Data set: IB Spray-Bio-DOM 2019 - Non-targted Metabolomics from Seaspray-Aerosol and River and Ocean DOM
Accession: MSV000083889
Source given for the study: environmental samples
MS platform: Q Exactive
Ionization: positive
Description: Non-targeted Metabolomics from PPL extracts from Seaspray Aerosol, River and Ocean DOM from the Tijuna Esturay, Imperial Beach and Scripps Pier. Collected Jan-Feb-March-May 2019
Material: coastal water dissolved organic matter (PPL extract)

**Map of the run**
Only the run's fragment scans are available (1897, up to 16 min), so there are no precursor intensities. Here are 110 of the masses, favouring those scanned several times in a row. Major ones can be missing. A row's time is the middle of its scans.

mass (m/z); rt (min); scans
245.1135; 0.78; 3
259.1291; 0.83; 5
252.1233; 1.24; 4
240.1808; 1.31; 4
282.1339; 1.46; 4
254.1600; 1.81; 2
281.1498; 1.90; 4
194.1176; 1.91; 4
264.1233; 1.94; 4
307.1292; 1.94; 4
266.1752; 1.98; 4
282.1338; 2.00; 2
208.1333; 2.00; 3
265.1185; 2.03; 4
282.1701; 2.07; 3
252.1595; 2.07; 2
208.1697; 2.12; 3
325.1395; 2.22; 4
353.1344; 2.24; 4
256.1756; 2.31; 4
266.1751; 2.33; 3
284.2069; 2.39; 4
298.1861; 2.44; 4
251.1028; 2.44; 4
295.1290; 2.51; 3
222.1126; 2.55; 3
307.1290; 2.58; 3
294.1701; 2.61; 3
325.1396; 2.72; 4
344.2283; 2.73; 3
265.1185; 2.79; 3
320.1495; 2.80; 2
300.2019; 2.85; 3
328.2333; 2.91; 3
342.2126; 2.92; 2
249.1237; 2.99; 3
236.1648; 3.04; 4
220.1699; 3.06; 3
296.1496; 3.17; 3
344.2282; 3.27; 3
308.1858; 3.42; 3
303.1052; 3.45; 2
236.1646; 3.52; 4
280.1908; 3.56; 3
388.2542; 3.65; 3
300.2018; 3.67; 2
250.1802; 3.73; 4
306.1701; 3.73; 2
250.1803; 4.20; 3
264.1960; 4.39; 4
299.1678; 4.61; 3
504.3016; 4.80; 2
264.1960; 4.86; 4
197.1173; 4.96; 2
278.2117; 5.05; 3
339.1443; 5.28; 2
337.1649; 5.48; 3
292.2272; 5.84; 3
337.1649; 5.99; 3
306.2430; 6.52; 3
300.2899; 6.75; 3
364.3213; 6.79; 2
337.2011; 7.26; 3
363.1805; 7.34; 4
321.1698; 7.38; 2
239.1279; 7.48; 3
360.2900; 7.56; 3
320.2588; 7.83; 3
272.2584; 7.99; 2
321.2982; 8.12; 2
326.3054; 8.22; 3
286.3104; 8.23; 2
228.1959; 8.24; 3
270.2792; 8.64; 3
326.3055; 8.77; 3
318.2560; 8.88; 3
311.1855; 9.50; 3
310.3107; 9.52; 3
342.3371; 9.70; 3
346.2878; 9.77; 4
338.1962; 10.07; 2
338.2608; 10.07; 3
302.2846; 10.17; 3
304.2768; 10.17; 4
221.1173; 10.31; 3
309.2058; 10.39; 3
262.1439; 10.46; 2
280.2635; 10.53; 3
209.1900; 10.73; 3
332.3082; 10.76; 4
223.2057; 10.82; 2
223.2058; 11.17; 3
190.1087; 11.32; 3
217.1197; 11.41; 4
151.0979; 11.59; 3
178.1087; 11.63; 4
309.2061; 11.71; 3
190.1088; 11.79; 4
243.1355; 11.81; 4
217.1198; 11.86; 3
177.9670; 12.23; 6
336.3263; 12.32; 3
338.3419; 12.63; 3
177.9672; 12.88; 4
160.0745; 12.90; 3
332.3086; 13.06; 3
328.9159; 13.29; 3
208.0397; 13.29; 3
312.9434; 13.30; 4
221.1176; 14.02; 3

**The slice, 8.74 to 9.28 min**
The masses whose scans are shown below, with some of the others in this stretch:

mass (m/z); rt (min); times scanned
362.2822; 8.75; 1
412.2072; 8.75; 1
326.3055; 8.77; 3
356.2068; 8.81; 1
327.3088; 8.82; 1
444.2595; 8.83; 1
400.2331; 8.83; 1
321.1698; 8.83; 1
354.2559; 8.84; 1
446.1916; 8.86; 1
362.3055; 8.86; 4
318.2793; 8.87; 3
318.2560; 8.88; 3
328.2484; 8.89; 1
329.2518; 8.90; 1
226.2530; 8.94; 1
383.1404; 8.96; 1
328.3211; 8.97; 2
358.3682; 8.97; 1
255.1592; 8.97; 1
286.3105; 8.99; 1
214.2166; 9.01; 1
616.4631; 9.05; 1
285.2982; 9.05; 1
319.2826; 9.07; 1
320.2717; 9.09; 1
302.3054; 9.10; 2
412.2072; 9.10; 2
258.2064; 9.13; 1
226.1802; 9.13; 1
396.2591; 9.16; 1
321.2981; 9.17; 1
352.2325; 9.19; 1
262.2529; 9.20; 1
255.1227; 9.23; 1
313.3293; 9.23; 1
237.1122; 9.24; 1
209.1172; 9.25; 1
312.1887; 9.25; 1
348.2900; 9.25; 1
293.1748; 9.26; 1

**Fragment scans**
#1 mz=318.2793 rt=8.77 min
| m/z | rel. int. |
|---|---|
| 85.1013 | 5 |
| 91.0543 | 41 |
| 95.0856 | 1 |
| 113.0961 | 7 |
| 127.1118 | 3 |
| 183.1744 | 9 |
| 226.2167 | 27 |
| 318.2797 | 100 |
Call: Composition C21H36NO+; not identified further.
Assigned peaks:
- 85.1013 = C6H13+
- 91.0543 = C7H7+
- 113.0961 = C7H13O+
- 127.1118 = C8H15O+
- 183.1744 = C12H23O+
- 226.2167 = C14H28NO+
- 318.2797 = precursor

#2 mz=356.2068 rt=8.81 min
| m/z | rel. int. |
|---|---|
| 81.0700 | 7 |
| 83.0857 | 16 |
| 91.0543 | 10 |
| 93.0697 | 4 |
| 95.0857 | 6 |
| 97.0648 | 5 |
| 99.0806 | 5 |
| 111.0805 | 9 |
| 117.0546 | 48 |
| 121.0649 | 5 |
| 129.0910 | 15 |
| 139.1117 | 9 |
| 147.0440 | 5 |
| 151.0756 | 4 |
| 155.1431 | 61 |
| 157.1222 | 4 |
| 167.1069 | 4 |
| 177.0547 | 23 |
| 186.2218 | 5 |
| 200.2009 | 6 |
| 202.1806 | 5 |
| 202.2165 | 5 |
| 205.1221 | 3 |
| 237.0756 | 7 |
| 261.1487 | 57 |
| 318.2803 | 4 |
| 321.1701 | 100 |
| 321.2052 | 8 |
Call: Ion C18H30NO6+, likely [M+NH4]+ of C18H26O6; structure open.
Assigned peaks:
- 81.0700 = C6H9+
- 83.0857 = C6H11+
- 91.0543 = C7H7+
- 93.0697 = C7H9+
- 95.0857 = C7H11+
- 97.0648 = C6H9O+
- 99.0806 = C6H11O+
- 111.0805 = C7H11O+
- 117.0546 = C5H9O3+
- 121.0649 = C8H9O+
- 129.0910 = C7H13O2+
- 139.1117 = C9H15O+
- 147.0440 = C9H7O2+
- 155.1431 = C10H19O+
- 167.1069 = C10H15O2+
- 177.0547 = C10H9O3+
- 200.2009 = C12H26NO+
- 202.1806 = C11H24NO2+
- 261.1487 = C16H21O3+
- 321.1701 = C18H25O5+

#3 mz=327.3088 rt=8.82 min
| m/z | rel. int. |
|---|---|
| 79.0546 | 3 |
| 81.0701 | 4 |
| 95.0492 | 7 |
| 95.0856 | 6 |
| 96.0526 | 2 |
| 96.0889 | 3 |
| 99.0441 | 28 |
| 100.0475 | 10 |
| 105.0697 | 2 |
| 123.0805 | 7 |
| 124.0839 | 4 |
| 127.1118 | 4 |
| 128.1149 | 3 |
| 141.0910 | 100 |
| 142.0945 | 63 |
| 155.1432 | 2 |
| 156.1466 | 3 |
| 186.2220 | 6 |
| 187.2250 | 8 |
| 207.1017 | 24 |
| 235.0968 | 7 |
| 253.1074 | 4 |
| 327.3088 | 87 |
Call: Composition C20H40NO2+; not identified further. The selected precursor is its M+1 isotope peak.

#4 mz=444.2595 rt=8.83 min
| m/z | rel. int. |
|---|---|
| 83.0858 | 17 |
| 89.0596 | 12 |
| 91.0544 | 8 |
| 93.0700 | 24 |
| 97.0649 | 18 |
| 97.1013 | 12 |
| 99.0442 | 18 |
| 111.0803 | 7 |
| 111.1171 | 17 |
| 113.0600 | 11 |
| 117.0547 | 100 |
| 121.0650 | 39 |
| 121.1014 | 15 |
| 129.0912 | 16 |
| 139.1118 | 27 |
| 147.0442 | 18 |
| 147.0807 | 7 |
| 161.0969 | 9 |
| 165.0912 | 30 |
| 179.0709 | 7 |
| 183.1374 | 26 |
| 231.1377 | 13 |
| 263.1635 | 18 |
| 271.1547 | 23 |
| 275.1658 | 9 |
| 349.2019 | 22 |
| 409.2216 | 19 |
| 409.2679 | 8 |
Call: Tentative composition C22H38NO8+.
Assigned peaks:
- 83.0858 = C6H11+
- 89.0596 = C4H9O2+
- 91.0544 = C7H7+
- 93.0700 = C7H9+
- 97.0649 = C6H9O+
- 97.1013 = C7H13+
- 99.0442 = C5H7O2+
- 111.0803 = C7H11O+
- 111.1171 = C8H15+
- 113.0600 = C6H9O2+
- 117.0547 = C5H9O3+
- 121.0650 = C8H9O+
- 121.1014 = C9H13+
- 129.0912 = C7H13O2+
- 139.1118 = C9H15O+
- 147.0442 = C9H7O2+
- 147.0807 = C10H11O+
- 161.0969 = C11H13O+
- 165.0912 = C10H13O2+
- 179.0709 = C10H11O3+
- 183.1374 = C11H19O2+
- 231.1377 = C15H19O2+
- 263.1635 = C16H23O3+
- 271.1547 = C14H23O5+
- 349.2019 = C20H29O5+
- 409.2216 = C22H33O7+

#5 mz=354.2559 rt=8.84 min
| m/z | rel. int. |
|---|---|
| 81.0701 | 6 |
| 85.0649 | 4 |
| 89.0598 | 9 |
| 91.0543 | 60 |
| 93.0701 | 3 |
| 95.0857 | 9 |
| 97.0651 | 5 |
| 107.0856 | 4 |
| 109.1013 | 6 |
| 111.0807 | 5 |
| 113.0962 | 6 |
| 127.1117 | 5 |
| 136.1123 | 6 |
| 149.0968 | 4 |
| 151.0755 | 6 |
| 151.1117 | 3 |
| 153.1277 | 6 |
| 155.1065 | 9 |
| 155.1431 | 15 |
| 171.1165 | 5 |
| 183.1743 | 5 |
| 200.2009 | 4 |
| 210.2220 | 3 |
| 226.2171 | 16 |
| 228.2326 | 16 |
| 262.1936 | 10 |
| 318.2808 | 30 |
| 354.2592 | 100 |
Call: Low-mass fragments fit 155.1431 C10H19O+, 153.1277 C10H17O+, 151.1117 C10H15O+, 151.0755 C9H11O2+, 136.1123 C9H14N+, 127.1117 C8H15O+, 113.0962 C7H13O+, 111.0807 C7H11O+, 109.1013 C8H13+, 107.0856 C8H11+, 97.0651 C6H9O+, 95.0857 C7H11+, 93.0701 C7H9+, 91.0543 C7H7+, 89.0598 C4H9O2+, 85.0649 C5H9O+, 81.0701 C6H9+.

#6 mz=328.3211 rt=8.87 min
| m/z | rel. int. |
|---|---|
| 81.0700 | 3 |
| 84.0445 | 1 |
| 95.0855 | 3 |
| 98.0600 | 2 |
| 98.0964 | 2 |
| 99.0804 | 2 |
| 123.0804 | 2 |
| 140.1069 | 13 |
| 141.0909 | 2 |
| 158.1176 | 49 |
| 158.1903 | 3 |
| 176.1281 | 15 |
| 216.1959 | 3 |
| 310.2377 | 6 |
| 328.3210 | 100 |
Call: Ion C20H42NO2+, likely [M]+ of C20H42NO2; structure open.
Possible structures for C20H42NO2 [M]+ (probability):
- CCCCCCCC[N+](C)(C)CCCCCCCCCC(=O)O (in silico), p=0.17
- something else, p=0.83
Assigned peaks:
- 81.0700 = C6H9+
- 95.0855 = C7H11+
- 99.0804 = C6H11O+
- 123.0804 = C8H11O+
- 140.1069 = C8H14NO+
- 141.0909 = C8H13O2+
- 158.1176 = C8H16NO2+
- 158.1903 = C10H24N+
- 216.1959 = C12H26NO2+
- 328.3210 = precursor

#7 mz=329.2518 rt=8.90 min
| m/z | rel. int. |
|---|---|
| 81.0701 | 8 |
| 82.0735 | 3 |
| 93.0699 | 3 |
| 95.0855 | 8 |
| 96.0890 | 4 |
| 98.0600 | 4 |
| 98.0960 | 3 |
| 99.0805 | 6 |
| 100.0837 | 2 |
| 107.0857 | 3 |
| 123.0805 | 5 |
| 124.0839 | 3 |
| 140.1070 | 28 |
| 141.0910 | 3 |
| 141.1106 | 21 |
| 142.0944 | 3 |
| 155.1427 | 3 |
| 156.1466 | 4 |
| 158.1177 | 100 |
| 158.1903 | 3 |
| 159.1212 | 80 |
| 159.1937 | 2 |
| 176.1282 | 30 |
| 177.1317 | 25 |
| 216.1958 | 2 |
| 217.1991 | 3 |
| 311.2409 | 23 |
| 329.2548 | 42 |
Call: Likely CC(C)CC1NC(=O)CCCCCCCC(C)OC(=O)CC1O or a close isomer (C18H33NO4, [M+H]+). The selected precursor is its M+1 isotope peak.

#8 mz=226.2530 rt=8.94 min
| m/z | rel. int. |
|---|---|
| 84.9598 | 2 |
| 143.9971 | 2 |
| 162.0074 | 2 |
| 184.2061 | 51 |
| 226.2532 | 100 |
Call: Ion C15H32N+, likely [M+H]+ of C15H31N; structure open.
Assigned peaks:
- 184.2061 = C12H26N+
- 226.2532 = precursor

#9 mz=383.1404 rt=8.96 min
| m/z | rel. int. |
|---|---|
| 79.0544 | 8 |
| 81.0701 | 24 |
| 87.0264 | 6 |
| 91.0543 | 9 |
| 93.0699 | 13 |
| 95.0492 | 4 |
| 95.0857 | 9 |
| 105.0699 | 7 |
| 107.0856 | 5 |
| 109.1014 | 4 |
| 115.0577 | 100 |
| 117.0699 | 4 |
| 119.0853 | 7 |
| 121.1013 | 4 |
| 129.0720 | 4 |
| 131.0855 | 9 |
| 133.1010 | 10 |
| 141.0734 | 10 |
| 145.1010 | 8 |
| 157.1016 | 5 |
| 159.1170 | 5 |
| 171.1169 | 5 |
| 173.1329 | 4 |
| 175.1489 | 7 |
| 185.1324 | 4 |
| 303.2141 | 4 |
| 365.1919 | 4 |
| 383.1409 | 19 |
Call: Low-mass fragments fit 171.1169 C13H15+, 159.1170 C12H15+, 145.1010 C11H13+, 133.1010 C10H13+, 131.0855 C10H11+, 119.0853 C9H11+, 107.0856 C8H11+, 105.0699 C8H9+, 95.0857 C7H11+, 93.0699 C7H9+, 91.0543 C7H7+, 81.0701 C6H9+, 79.0544 C6H7+.

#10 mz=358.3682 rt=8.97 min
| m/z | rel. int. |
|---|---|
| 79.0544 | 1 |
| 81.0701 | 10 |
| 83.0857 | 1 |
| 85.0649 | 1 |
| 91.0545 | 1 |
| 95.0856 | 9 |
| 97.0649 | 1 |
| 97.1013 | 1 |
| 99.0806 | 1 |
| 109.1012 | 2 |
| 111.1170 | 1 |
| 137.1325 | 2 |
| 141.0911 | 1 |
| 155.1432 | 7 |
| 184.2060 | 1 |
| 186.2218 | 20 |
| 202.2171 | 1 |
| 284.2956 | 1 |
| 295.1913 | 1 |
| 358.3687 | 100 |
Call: Tentative composition C22H48NO2+.
Assigned peaks:
- 81.0701 = C6H9+
- 95.0856 = C7H11+
- 109.1012 = C8H13+
- 137.1325 = C10H17+
- 155.1432 = C10H19O+
- 186.2218 = C12H28N+
- 202.2171 = C12H28NO+
- 358.3687 = precursor

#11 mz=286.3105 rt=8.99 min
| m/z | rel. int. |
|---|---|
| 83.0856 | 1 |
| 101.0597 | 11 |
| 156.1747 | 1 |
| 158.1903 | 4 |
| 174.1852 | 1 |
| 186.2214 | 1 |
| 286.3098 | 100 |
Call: Tentative composition C18H40NO+.

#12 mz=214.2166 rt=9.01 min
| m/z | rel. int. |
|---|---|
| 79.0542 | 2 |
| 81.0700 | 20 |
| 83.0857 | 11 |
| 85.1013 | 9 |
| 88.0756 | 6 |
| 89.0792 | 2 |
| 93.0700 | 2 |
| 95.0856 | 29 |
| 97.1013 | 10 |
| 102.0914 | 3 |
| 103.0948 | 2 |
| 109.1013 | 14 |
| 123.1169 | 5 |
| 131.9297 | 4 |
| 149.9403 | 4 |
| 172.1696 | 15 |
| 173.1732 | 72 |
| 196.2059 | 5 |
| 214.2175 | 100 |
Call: Tentative composition C13H28NO+. The call may need more than this one scan.
Possible structures for C13H27NO [M+H]+ (probability):
- 2-aminotridec-4-en-1-ol, CCCCCCCCC=CCC(N)CO, p=0.17
- 13-aminotridecan-2-one, CC(=O)CCCCCCCCCCCN, p=0.09
- 11-(oxiran-2-yl)undecan-1-amine, NCCCCCCCCCCCC1CO1, p=0.06
- something else, p=0.68
Assigned peaks:
- 81.0700 = C6H9+
- 83.0857 = C6H11+
- 85.1013 = C6H13+
- 88.0756 = C4H10NO+
- 95.0856 = C7H11+
- 97.1013 = C7H13+
- 102.0914 = C5H12NO+
- 109.1013 = C8H13+
- 172.1696 = C10H22NO+
- 196.2059 = C13H26N+
- 214.2175 = precursor

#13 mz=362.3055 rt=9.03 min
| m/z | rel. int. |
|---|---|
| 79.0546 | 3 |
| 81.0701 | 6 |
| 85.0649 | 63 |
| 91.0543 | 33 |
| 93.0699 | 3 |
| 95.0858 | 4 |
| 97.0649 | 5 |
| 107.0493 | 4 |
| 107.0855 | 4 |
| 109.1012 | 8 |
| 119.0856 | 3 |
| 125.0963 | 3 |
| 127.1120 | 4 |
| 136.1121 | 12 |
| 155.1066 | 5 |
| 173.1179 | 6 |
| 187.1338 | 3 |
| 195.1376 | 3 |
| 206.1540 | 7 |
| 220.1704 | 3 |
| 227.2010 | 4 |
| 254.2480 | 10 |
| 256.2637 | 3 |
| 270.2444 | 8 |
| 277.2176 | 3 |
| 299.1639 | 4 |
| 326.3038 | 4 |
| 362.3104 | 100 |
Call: Formula candidates: C23H40NO2+, score 0.86. Top candidate: [M+H]+ of C23H39NO2. Assuming C23H40NO2+: assigned product ions: 256.2637 C16H34NO+, 254.2480 C16H32NO+, 227.2010 C14H27O2+, 220.1704 C14H22NO+, 206.1540 C13H20NO+, 195.1376 C12H19O2+, 155.1066 C9H15O2+, 136.1121 C9H14N+, 127.1120 C8H15O+, 125.0963 C8H13O+, 119.0856 C9H11+, 109.1012 C8H13+, 107.0855 C8H11+, 107.0493 C7H7O+, 97.0649 C6H9O+, 95.0858 C7H11+, 93.0699 C7H9+, 91.0543 C7H7+, 85.0649 C5H9O+, 81.0701 C6H9+, 79.0546 C6H7+.

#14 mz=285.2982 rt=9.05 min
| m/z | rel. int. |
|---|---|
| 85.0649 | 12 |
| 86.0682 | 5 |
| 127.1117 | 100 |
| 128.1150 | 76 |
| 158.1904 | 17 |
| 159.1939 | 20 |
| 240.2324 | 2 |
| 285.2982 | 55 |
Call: Composition C18H38NO+; not identified further. The selected precursor is its M+1 isotope peak.

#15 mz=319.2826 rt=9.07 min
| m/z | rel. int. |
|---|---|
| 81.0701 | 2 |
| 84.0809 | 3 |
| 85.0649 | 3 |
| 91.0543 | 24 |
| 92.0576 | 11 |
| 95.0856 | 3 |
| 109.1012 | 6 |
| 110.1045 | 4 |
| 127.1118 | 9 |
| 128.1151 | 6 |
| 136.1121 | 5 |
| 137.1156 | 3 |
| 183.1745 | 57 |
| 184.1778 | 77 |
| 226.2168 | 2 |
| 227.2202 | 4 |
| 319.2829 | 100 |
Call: Tentative composition C21H36NO+. The selected precursor is its M+1 isotope peak.

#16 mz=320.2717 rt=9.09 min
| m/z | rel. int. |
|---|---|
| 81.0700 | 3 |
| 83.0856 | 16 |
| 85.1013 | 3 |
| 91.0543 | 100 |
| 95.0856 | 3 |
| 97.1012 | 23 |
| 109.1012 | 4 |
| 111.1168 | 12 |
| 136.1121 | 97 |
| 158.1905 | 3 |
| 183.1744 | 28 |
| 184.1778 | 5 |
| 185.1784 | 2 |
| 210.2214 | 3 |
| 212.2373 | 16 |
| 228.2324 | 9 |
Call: Low-mass fragments fit 136.1121 C9H14N+, 111.1168 C8H15+, 97.1012 C7H13+, 91.0543 C7H7+, 83.0856 C6H11+.

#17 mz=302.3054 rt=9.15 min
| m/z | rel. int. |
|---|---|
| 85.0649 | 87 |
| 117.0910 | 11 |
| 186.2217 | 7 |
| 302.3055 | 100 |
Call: Tentative composition C18H40NO2+.
Assigned peaks:
- 85.0649 = C5H9O+
- 117.0910 = C6H13O2+
- 186.2217 = C12H28N+
- 302.3055 = precursor

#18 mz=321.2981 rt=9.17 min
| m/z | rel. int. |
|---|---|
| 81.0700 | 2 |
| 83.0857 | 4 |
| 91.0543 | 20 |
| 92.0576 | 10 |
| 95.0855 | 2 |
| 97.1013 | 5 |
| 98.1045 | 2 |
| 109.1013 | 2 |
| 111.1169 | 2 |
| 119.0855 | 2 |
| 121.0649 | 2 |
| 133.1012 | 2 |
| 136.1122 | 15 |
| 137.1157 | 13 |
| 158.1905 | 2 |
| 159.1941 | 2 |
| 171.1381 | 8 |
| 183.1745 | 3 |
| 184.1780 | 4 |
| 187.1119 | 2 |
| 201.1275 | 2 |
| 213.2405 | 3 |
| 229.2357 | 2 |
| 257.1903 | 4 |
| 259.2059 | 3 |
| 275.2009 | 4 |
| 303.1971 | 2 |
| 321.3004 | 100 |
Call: Low-mass fragments fit 158.1905 C10H24N+, 121.0649 C8H9O+, 119.0855 C9H11+, 111.1169 C8H15+, 109.1013 C8H13+, 97.1013 C7H13+, 95.0855 C7H11+, 91.0543 C7H7+, 83.0857 C6H11+, 81.0700 C6H9+.

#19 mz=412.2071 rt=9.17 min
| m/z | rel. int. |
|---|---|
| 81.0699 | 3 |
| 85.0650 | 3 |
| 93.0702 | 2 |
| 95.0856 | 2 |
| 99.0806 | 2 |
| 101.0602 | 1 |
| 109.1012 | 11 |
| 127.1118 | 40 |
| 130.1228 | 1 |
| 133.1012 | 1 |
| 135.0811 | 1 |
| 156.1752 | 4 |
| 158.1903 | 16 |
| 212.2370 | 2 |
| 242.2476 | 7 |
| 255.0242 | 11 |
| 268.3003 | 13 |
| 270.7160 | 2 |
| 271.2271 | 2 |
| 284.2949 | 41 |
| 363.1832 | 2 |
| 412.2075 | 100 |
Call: Low-mass fragments fit 158.1903 C10H24N+, 156.1752 C10H22N+, 127.1118 C8H15O+, 109.1012 C8H13+, 99.0806 C6H11O+, 85.0650 C5H9O+, 81.0699 C6H9+.

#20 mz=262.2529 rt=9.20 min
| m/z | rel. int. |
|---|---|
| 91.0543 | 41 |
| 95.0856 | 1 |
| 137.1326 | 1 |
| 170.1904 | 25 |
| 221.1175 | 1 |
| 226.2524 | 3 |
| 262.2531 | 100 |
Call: Composition C18H32N+; not identified further.
Assigned peaks:
- 91.0543 = C7H7+
- 170.1904 = C11H24N+
- 262.2531 = precursor

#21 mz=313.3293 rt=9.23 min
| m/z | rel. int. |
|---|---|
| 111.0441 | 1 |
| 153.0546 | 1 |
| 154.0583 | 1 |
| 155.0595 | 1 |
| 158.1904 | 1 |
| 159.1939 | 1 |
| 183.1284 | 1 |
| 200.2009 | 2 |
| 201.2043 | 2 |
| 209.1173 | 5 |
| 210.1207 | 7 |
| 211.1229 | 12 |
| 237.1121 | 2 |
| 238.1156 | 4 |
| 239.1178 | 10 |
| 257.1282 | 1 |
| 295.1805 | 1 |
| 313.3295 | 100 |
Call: Not annotated.

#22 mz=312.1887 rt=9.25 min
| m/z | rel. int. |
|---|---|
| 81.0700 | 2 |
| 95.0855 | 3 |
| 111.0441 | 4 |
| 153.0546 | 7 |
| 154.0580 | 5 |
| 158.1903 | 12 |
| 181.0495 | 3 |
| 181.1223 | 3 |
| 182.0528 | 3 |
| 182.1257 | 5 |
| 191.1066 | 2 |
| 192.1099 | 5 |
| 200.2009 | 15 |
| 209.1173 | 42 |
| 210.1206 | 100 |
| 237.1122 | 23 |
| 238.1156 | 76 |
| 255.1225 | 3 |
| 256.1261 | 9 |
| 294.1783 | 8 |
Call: Tentative composition C13H27N3NaO4+.
Assigned peaks:
- 153.0546 = C8H9O3+
- 154.0580 = C4H9N3NaO2+
- 158.1903 = C10H24N+
- 182.1257 = C7H17N3NaO+
- 192.1099 = C8H15N3NaO+
- 200.2009 = C12H26NO+
- 209.1173 = C12H17O3+
- 210.1206 = C8H17N3NaO2+
- 238.1156 = C9H17N3NaO3+
- 256.1261 = C9H19N3NaO4+
- 294.1783 = C13H25N3NaO3+

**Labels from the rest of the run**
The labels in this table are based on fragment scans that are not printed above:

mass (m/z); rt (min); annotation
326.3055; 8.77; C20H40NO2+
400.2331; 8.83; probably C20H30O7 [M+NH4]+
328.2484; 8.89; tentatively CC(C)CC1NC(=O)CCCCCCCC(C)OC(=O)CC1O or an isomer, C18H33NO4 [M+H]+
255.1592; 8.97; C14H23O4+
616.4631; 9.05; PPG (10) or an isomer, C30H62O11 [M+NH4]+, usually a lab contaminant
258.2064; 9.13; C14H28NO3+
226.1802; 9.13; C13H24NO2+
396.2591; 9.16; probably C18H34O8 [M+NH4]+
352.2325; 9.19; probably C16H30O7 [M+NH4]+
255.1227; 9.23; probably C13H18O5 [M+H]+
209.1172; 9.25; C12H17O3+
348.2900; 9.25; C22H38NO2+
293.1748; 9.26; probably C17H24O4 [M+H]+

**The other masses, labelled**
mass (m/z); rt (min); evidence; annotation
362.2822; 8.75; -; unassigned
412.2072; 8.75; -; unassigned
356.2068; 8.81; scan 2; probably C18H26O6 [M+NH4]+
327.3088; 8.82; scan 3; perhaps an isotope peak of C20H40NO2+
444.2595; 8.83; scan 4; tentatively C22H38NO8+
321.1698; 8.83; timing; probably [M+H-H2O]+ of the molecule that gives 356.2068 (C18H26O6)
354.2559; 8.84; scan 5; unassigned
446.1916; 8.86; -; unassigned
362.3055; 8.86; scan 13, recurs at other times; unassigned (perhaps background, or a peak's tail)
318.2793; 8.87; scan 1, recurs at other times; C21H36NO+ (perhaps background, or a peak's tail)
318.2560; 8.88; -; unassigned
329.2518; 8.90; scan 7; perhaps an isotope peak of C18H34NO4+
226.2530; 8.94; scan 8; probably C15H31N [M+H]+
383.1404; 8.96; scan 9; unassigned
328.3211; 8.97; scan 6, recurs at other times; probably C20H42NO2 [M]+ (perhaps background, or a peak's tail)
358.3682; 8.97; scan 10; tentatively C22H48NO2+
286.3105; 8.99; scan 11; tentatively C18H40NO+
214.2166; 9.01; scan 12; tentatively C13H28NO+
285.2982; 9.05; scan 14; perhaps an isotope peak of C18H38NO+
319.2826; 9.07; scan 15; perhaps an isotope peak of C21H36NO+
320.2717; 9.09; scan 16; unassigned
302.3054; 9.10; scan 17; tentatively C18H40NO2+
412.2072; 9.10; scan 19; unassigned
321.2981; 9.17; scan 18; unassigned
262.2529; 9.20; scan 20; C18H32N+
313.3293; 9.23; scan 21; unassigned
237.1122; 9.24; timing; probably [M+H-H2O]+ of the molecule that gives 255.1227 (C13H18O5)
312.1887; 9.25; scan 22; tentatively C13H27N3NaO4+

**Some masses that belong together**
- At 8.81 min, 2 masses probably come from one molecule, C18H26O6: 356.2068 [M+NH4]+ and 321.1698 [M+H-H2O]+.
- At 9.23 min, 2 masses probably come from one molecule, C13H18O5: 255.1227 [M+H]+ and 237.1122 [M+H-H2O]+.